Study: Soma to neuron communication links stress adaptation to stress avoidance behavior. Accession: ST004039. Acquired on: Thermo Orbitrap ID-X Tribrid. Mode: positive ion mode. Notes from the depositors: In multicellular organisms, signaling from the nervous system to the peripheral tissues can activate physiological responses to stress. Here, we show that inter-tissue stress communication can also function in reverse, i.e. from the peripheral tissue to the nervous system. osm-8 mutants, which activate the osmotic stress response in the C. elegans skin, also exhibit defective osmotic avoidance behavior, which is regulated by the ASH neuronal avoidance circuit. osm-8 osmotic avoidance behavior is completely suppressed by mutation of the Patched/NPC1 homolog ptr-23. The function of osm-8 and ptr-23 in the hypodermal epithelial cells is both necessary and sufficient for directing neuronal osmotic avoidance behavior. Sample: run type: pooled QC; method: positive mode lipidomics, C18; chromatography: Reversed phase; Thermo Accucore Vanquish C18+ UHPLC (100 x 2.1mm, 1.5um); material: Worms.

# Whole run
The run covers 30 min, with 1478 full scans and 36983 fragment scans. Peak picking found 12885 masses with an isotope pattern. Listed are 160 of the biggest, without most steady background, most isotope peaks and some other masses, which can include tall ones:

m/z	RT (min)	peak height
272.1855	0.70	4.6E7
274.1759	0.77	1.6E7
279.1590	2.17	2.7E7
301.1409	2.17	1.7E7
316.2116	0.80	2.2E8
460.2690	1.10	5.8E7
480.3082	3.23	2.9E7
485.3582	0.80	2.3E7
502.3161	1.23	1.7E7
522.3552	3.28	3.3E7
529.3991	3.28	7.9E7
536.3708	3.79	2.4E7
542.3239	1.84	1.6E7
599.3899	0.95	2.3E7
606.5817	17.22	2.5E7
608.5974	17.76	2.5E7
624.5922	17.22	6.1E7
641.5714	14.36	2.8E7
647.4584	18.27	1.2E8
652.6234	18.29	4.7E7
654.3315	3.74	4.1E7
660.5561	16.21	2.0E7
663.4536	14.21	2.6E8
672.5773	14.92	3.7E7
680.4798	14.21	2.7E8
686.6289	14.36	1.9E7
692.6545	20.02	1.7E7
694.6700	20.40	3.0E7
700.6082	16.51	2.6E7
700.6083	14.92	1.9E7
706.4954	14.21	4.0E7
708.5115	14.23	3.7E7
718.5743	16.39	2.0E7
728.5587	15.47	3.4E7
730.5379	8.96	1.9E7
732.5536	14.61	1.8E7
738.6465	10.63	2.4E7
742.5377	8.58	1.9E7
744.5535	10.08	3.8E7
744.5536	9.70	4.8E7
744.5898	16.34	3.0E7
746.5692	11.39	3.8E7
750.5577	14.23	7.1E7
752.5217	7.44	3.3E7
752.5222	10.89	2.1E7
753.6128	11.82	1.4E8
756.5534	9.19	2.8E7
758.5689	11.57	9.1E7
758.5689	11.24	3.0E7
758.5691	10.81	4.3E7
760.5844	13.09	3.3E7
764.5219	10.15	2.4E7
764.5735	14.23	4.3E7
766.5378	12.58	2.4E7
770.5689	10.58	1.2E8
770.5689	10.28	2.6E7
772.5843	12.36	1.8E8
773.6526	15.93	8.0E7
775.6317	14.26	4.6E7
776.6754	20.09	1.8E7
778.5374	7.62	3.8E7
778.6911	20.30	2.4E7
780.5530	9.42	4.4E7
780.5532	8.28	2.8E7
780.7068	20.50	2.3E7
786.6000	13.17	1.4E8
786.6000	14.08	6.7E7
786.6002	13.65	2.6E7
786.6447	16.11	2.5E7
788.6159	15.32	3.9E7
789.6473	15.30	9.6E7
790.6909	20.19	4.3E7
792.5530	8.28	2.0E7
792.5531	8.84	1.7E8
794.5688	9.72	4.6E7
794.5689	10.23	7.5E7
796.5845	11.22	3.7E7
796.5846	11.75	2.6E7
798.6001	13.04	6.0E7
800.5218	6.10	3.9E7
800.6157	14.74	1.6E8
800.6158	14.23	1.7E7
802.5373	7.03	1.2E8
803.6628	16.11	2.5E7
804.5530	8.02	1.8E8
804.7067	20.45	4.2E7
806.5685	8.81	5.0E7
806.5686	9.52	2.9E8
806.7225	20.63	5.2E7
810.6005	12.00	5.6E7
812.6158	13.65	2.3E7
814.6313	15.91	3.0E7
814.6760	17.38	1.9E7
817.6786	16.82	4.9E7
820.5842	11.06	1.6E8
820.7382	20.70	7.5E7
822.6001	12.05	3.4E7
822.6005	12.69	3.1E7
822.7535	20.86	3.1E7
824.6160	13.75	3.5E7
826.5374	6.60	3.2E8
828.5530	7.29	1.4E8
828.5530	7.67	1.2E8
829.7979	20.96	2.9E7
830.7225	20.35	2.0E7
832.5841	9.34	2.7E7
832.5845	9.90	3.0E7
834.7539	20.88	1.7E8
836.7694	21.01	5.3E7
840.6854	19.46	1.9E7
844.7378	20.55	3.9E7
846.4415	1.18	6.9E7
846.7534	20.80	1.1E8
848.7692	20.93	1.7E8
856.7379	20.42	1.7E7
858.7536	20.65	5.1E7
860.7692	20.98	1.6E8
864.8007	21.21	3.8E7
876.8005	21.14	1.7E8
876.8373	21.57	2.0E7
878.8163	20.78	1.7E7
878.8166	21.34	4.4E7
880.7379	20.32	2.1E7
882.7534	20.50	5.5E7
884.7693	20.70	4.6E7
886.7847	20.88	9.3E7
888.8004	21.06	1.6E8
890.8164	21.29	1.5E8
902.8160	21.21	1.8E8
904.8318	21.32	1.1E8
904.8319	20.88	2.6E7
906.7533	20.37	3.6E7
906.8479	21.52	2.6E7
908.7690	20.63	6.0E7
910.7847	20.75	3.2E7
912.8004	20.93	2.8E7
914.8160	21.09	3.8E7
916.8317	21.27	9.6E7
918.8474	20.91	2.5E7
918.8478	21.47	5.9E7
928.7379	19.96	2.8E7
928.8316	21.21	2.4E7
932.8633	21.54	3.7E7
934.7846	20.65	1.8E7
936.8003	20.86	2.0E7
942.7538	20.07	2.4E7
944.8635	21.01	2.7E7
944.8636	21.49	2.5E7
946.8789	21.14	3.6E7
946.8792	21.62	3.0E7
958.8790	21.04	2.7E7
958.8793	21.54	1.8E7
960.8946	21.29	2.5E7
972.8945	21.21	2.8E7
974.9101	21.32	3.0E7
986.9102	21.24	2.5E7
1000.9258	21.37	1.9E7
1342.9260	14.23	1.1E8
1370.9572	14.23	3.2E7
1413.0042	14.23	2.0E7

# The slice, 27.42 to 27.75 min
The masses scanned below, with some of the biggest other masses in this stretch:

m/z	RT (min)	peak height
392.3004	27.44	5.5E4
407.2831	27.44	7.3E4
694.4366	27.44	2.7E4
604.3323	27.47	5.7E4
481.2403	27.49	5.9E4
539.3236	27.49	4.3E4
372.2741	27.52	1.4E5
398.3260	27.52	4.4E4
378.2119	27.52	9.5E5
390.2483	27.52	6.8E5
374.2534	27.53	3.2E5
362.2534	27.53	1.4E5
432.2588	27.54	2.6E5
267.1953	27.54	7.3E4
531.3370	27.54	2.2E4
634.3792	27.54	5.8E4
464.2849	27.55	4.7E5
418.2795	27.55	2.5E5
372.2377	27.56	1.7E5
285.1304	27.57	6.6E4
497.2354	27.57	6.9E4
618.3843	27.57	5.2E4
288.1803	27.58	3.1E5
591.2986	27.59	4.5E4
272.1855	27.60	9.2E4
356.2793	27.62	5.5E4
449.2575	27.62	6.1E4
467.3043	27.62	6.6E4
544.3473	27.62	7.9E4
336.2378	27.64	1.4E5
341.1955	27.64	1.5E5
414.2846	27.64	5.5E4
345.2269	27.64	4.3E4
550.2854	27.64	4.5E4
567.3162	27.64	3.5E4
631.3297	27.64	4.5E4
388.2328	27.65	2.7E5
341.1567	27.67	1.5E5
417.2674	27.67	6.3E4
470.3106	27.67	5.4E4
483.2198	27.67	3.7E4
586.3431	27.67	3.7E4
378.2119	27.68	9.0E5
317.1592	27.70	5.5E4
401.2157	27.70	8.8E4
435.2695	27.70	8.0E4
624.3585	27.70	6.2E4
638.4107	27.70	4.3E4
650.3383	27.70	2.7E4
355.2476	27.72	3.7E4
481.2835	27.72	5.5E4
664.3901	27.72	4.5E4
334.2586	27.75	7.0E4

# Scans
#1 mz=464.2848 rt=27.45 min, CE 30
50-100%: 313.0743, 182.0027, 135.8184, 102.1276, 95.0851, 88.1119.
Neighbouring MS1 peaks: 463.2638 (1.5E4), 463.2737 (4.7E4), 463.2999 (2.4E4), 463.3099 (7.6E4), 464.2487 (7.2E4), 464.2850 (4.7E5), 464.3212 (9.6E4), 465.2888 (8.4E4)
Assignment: Tentative composition C22H42NO9+. This scan alone may not settle the call. (p = 0.74).
Peak formulas, by exact mass: 95.0851: C7H11+

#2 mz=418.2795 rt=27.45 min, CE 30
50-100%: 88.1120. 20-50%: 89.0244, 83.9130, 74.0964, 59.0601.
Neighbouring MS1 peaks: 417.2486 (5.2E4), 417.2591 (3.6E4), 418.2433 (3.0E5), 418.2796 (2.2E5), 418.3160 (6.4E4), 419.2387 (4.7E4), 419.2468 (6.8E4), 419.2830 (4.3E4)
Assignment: Tentative composition C21H40NO7+. This scan alone may not settle the call. (p = 0.88) The spectrum may be mixed.
Peak formulas, by exact mass: 74.0964: C4H12N+; 88.1120: C5H14N+

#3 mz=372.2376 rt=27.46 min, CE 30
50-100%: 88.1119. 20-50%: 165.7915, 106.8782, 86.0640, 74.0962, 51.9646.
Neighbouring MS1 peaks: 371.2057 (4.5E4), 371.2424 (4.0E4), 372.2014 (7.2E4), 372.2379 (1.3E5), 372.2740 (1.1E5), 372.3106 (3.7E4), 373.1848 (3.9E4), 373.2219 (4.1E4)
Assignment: Tentative composition C19H34NO6+. This scan alone may not settle the call. (p = 0.84) The spectrum may be mixed.
Peak formulas, by exact mass: 74.0962: C4H12N+; 88.1119: C5H14N+

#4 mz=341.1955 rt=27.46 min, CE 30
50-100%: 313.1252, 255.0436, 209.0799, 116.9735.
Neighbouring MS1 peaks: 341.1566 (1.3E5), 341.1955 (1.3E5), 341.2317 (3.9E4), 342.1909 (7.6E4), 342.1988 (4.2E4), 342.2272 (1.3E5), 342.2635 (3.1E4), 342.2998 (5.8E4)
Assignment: Tentative composition C18H29O6+. This ion alone may not settle the call. The spectrum may be mixed.

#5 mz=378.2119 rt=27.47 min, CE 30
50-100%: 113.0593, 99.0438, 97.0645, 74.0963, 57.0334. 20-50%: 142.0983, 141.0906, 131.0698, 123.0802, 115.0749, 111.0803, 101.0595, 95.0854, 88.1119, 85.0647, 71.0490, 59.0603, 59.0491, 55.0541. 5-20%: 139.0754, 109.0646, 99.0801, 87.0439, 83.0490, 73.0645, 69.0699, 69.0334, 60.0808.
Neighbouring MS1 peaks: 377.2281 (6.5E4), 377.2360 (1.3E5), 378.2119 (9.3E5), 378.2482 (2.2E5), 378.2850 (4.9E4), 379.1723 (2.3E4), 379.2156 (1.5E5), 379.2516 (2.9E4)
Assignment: Ion formula C17H32NO8+; adduct and structure open. (p = 0.91).
Peak formulas, by exact mass: 55.0541: C4H7+; 57.0334: C3H5O+; 59.0491: C3H7O+; 69.0334: C4H5O+; 69.0699: C5H9+; 71.0490: C4H7O+; 73.0645: C4H9O+; 83.0490: C5H7O+; 85.0647: C5H9O+; 87.0439: C4H7O2+; 95.0854: C7H11+; 97.0645: C6H9O+; 99.0438: C5H7O2+; 99.0801: C6H11O+; 101.0595: C5H9O2+; 109.0646: C7H9O+; 111.0803: C7H11O+; 113.0593: C6H9O2+; 115.0749: C6H11O2+; 123.0802: C8H11O+; 131.0698: C6H11O3+; 139.0754: C8H11O2+; 141.0906: C8H13O2+

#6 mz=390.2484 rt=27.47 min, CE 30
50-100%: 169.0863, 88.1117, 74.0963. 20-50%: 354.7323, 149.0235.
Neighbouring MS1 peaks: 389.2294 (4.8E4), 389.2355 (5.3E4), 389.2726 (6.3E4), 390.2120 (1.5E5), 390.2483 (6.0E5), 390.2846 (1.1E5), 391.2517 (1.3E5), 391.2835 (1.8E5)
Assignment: Tentative composition C19H36NO7+. (p = 0.84).
Peak formulas, by exact mass: 74.0963: C4H12N+; 88.1117: C5H14N+; 149.0235: C8H5O3+; 169.0863: C9H13O3+

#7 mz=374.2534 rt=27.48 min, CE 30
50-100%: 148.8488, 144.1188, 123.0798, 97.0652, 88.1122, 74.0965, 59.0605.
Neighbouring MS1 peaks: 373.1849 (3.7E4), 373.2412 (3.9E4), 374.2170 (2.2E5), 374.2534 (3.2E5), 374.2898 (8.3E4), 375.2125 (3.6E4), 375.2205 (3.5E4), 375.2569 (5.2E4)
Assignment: Tentative composition C19H36NO6+. This scan alone may not settle the call. (p = 0.80) The spectrum may be mixed.
Peak formulas, by exact mass: 74.0965: C4H12N+; 88.1122: C5H14N+; 97.0652: C6H9O+; 123.0798: C8H11O+

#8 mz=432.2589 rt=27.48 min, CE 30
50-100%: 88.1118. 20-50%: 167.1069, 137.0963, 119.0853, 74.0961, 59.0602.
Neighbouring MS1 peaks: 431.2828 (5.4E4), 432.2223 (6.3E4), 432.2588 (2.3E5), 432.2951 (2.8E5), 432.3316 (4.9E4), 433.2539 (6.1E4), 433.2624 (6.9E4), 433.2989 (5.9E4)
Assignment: Tentative composition C21H38NO8+. This scan alone may not settle the call. (p = 0.76) The spectrum may be mixed.
Peak formulas, by exact mass: 74.0961: C4H12N+; 88.1118: C5H14N+; 119.0853: C9H11+; 137.0963: C9H13O+; 167.1069: C10H15O2+

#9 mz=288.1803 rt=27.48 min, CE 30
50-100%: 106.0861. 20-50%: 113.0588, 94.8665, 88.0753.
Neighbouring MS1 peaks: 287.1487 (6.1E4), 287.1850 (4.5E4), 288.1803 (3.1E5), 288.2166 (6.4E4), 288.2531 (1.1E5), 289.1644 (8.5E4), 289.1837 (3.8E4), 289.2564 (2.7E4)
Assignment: Ion formula C14H26NO5+; adduct and structure open. (p = 0.97).
Peak formulas, by exact mass: 88.0753: C4H10NO+; 106.0861: C4H12NO2+; 113.0588: C6H9O2+

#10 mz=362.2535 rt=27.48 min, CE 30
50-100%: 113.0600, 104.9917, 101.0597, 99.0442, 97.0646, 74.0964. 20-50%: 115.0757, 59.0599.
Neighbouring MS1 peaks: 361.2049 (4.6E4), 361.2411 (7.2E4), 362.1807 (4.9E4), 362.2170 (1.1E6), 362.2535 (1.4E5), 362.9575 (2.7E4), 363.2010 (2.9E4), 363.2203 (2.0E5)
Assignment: Ion formula C18H36NO6+; adduct and structure open. (p = 0.92).
Peak formulas, by exact mass: 74.0964: C4H12N+; 97.0646: C6H9O+; 99.0442: C5H7O2+; 101.0597: C5H9O2+; 113.0600: C6H9O2+; 115.0757: C6H11O2+

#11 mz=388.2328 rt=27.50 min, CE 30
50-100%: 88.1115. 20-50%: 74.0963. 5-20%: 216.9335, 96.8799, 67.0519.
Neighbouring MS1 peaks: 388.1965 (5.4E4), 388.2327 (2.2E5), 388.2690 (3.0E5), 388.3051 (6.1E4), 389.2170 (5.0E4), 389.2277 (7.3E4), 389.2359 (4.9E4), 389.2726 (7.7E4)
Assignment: Tentative composition C19H34NO7+. This ion alone may not settle the call. (p = 0.72) The spectrum may be mixed.
Peak formulas, by exact mass: 74.0963: C4H12N+; 88.1115: C5H14N+

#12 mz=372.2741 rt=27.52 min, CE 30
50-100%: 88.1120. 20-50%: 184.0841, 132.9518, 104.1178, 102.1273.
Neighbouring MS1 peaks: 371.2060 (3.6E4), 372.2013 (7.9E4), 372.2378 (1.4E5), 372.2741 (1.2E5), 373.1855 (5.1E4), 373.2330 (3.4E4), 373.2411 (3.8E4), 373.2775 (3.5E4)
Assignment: Ion formula C20H38NO5+; adduct and structure open. This scan alone may not settle the call. (p = 0.93) The spectrum may be mixed.
Peak formulas, by exact mass: 88.1120: C5H14N+; 102.1273: C6H16N+

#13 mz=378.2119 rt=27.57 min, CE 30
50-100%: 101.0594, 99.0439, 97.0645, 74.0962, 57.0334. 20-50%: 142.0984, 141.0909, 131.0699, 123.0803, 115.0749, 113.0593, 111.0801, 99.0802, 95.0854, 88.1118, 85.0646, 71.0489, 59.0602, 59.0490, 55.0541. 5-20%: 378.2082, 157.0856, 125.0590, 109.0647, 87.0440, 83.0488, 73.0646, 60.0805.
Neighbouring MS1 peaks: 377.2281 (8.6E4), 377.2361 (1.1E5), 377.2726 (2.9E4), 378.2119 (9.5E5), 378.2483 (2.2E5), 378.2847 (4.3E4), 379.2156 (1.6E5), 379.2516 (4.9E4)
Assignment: Ion formula C17H32NO8+; adduct and structure open. (p = 0.91).
Peak formulas, by exact mass: 55.0541: C4H7+; 57.0334: C3H5O+; 59.0490: C3H7O+; 71.0489: C4H7O+; 73.0646: C4H9O+; 83.0488: C5H7O+; 85.0646: C5H9O+; 87.0440: C4H7O2+; 95.0854: C7H11+; 97.0645: C6H9O+; 99.0439: C5H7O2+; 99.0802: C6H11O+; 101.0594: C5H9O2+; 109.0647: C7H9O+; 111.0801: C7H11O+; 113.0593: C6H9O2+; 115.0749: C6H11O2+; 123.0803: C8H11O+; 125.0590: C7H9O2+; 131.0699: C6H11O3+; 141.0909: C8H13O2+; 157.0856: C8H13O3+; 378.2082: C17H32NO8+ precursor

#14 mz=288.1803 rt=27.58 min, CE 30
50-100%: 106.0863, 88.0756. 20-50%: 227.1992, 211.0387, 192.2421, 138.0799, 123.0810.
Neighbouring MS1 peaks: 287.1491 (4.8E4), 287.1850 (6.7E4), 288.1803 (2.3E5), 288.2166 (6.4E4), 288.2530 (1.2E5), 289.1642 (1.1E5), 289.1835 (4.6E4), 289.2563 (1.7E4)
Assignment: Ion formula C14H26NO5+; adduct and structure open. (p = 0.97).
Peak formulas, by exact mass: 88.0756: C4H10NO+; 106.0863: C4H12NO2+; 123.0810: C8H11O+
Chance of each structure for C14H25NO5 [M+H]+: O=C(O)CC1(CC(=O)N(CCO)CCO)CCCCC1 (16%); not listed (84%)

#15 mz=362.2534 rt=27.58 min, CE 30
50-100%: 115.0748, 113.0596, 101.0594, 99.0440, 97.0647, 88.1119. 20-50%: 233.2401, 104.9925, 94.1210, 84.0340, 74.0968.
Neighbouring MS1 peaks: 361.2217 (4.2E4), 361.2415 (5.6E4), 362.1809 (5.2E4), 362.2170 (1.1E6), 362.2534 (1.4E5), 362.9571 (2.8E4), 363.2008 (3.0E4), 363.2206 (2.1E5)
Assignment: Ion formula C18H36NO6+; adduct and structure open. (p = 0.92).
Peak formulas, by exact mass: 74.0968: C4H12N+; 88.1119: C5H14N+; 97.0647: C6H9O+; 99.0440: C5H7O2+; 101.0594: C5H9O2+; 113.0596: C6H9O2+; 115.0748: C6H11O2+

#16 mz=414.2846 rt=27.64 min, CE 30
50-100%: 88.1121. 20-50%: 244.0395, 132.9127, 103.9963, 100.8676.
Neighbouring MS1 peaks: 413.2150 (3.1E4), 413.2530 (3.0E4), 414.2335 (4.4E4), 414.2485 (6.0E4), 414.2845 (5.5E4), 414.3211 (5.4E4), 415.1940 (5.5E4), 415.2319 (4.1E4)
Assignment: Tentative composition C22H40NO6+. This ion alone may not settle the call. Some main peaks are unassigned, so the spectrum may be mixed. The spectrum may be mixed.

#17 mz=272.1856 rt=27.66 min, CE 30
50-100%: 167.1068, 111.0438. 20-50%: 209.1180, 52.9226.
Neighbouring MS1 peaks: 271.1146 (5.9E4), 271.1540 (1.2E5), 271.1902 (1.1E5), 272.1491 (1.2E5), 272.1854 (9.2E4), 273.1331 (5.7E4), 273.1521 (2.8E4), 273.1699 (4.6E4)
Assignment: Ion formula C14H26NO4+; adduct and structure open. (p = 0.92).
Peak formulas, by exact mass: 111.0438: C6H7O2+; 167.1068: C10H15O2+

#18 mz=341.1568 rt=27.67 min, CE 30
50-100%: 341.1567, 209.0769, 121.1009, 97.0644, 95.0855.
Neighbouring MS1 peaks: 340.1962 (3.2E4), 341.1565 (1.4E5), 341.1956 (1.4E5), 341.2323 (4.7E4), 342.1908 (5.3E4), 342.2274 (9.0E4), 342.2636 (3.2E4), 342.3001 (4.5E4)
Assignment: Ion formula C15H26NaO7+; adduct and structure open. This ion alone may not settle the call. (p = 0.90).
Peak formulas, by exact mass: 95.0855: C7H11+; 97.0644: C6H9O+; 121.1009: C9H13+; 341.1567: C15H26NaO7+ precursor

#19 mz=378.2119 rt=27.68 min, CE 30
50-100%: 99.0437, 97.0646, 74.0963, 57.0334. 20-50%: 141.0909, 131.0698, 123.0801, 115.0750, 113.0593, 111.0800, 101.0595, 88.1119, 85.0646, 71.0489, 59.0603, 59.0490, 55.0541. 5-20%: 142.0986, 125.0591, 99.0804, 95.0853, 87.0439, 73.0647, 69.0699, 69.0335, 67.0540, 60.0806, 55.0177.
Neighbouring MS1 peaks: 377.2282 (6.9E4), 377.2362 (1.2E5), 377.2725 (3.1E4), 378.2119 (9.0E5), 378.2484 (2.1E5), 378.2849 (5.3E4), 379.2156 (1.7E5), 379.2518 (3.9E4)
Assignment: Ion formula C17H32NO8+; adduct and structure open. (p = 0.91).
Peak formulas, by exact mass: 55.0177: C3H3O+; 55.0541: C4H7+; 57.0334: C3H5O+; 59.0490: C3H7O+; 67.0540: C5H7+; 69.0335: C4H5O+; 69.0699: C5H9+; 71.0489: C4H7O+; 73.0647: C4H9O+; 85.0646: C5H9O+; 87.0439: C4H7O2+; 95.0853: C7H11+; 97.0646: C6H9O+; 99.0437: C5H7O2+; 99.0804: C6H11O+; 101.0595: C5H9O2+; 111.0800: C7H11O+; 113.0593: C6H9O2+; 115.0750: C6H11O2+; 123.0801: C8H11O+; 125.0591: C7H9O2+; 131.0698: C6H11O3+; 141.0909: C8H13O2+

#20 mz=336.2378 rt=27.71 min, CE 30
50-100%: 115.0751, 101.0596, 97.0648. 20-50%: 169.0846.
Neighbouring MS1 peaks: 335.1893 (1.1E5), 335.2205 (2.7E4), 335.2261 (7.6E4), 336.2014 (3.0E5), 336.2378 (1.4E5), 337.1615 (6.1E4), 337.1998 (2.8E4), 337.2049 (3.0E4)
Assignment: Ion formula C16H34NO6+; adduct and structure open. (p = 0.99).
Peak formulas, by exact mass: 97.0648: C6H9O+; 101.0596: C5H9O2+; 115.0751: C6H11O2+

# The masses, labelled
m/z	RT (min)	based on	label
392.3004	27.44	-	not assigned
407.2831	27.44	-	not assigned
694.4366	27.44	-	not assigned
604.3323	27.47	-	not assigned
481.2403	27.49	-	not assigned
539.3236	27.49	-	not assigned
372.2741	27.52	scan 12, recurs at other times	probably C20H38NO5+ (the spectrum may be mixed) (perhaps background, or a peak's tail)
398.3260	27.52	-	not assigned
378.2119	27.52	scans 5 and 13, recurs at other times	C17H32NO8+ (perhaps background, or a peak's tail)
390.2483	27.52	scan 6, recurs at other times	tentatively C19H36NO7+ (perhaps background, or a peak's tail)
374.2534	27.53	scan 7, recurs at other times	tentatively C19H36NO6+ (the spectrum may be mixed) (perhaps background, or a peak's tail)
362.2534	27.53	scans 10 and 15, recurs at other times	C18H36NO6+ (perhaps background, or a peak's tail)
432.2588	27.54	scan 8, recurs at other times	tentatively C21H38NO8+ (the spectrum may be mixed) (perhaps background, or a peak's tail)
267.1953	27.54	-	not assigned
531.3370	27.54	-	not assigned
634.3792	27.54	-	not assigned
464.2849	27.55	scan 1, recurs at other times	tentatively C22H42NO9+ (perhaps background, or a peak's tail)
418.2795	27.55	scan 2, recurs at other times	tentatively C21H40NO7+ (the spectrum may be mixed) (perhaps background, or a peak's tail)
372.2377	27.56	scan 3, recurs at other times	tentatively C19H34NO6+ (the spectrum may be mixed) (perhaps background, or a peak's tail)
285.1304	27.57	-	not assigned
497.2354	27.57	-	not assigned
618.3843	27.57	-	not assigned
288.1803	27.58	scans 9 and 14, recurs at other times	C14H26NO5+ (perhaps background, or a peak's tail)
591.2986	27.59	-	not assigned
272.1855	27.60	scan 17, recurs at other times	C14H26NO4+ (perhaps background, or a peak's tail)
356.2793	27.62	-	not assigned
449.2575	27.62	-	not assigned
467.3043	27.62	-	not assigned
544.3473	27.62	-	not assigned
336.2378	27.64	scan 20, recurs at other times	C16H34NO6+ (perhaps background, or a peak's tail)
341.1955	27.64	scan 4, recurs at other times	tentatively C18H29O6+ (the spectrum may be mixed) (perhaps background, or a peak's tail)
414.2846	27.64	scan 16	tentatively C22H40NO6+ (the spectrum may be mixed)
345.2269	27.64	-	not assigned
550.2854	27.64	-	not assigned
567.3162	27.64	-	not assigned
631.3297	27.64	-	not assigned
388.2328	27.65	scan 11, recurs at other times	tentatively C19H34NO7+ (the spectrum may be mixed) (perhaps background, or a peak's tail)
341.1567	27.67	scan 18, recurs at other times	probably C15H26NaO7+ (perhaps background, or a peak's tail)
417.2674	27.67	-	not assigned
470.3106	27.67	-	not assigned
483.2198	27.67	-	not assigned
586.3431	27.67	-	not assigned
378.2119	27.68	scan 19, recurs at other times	C17H32NO8+ (perhaps background, or a peak's tail)
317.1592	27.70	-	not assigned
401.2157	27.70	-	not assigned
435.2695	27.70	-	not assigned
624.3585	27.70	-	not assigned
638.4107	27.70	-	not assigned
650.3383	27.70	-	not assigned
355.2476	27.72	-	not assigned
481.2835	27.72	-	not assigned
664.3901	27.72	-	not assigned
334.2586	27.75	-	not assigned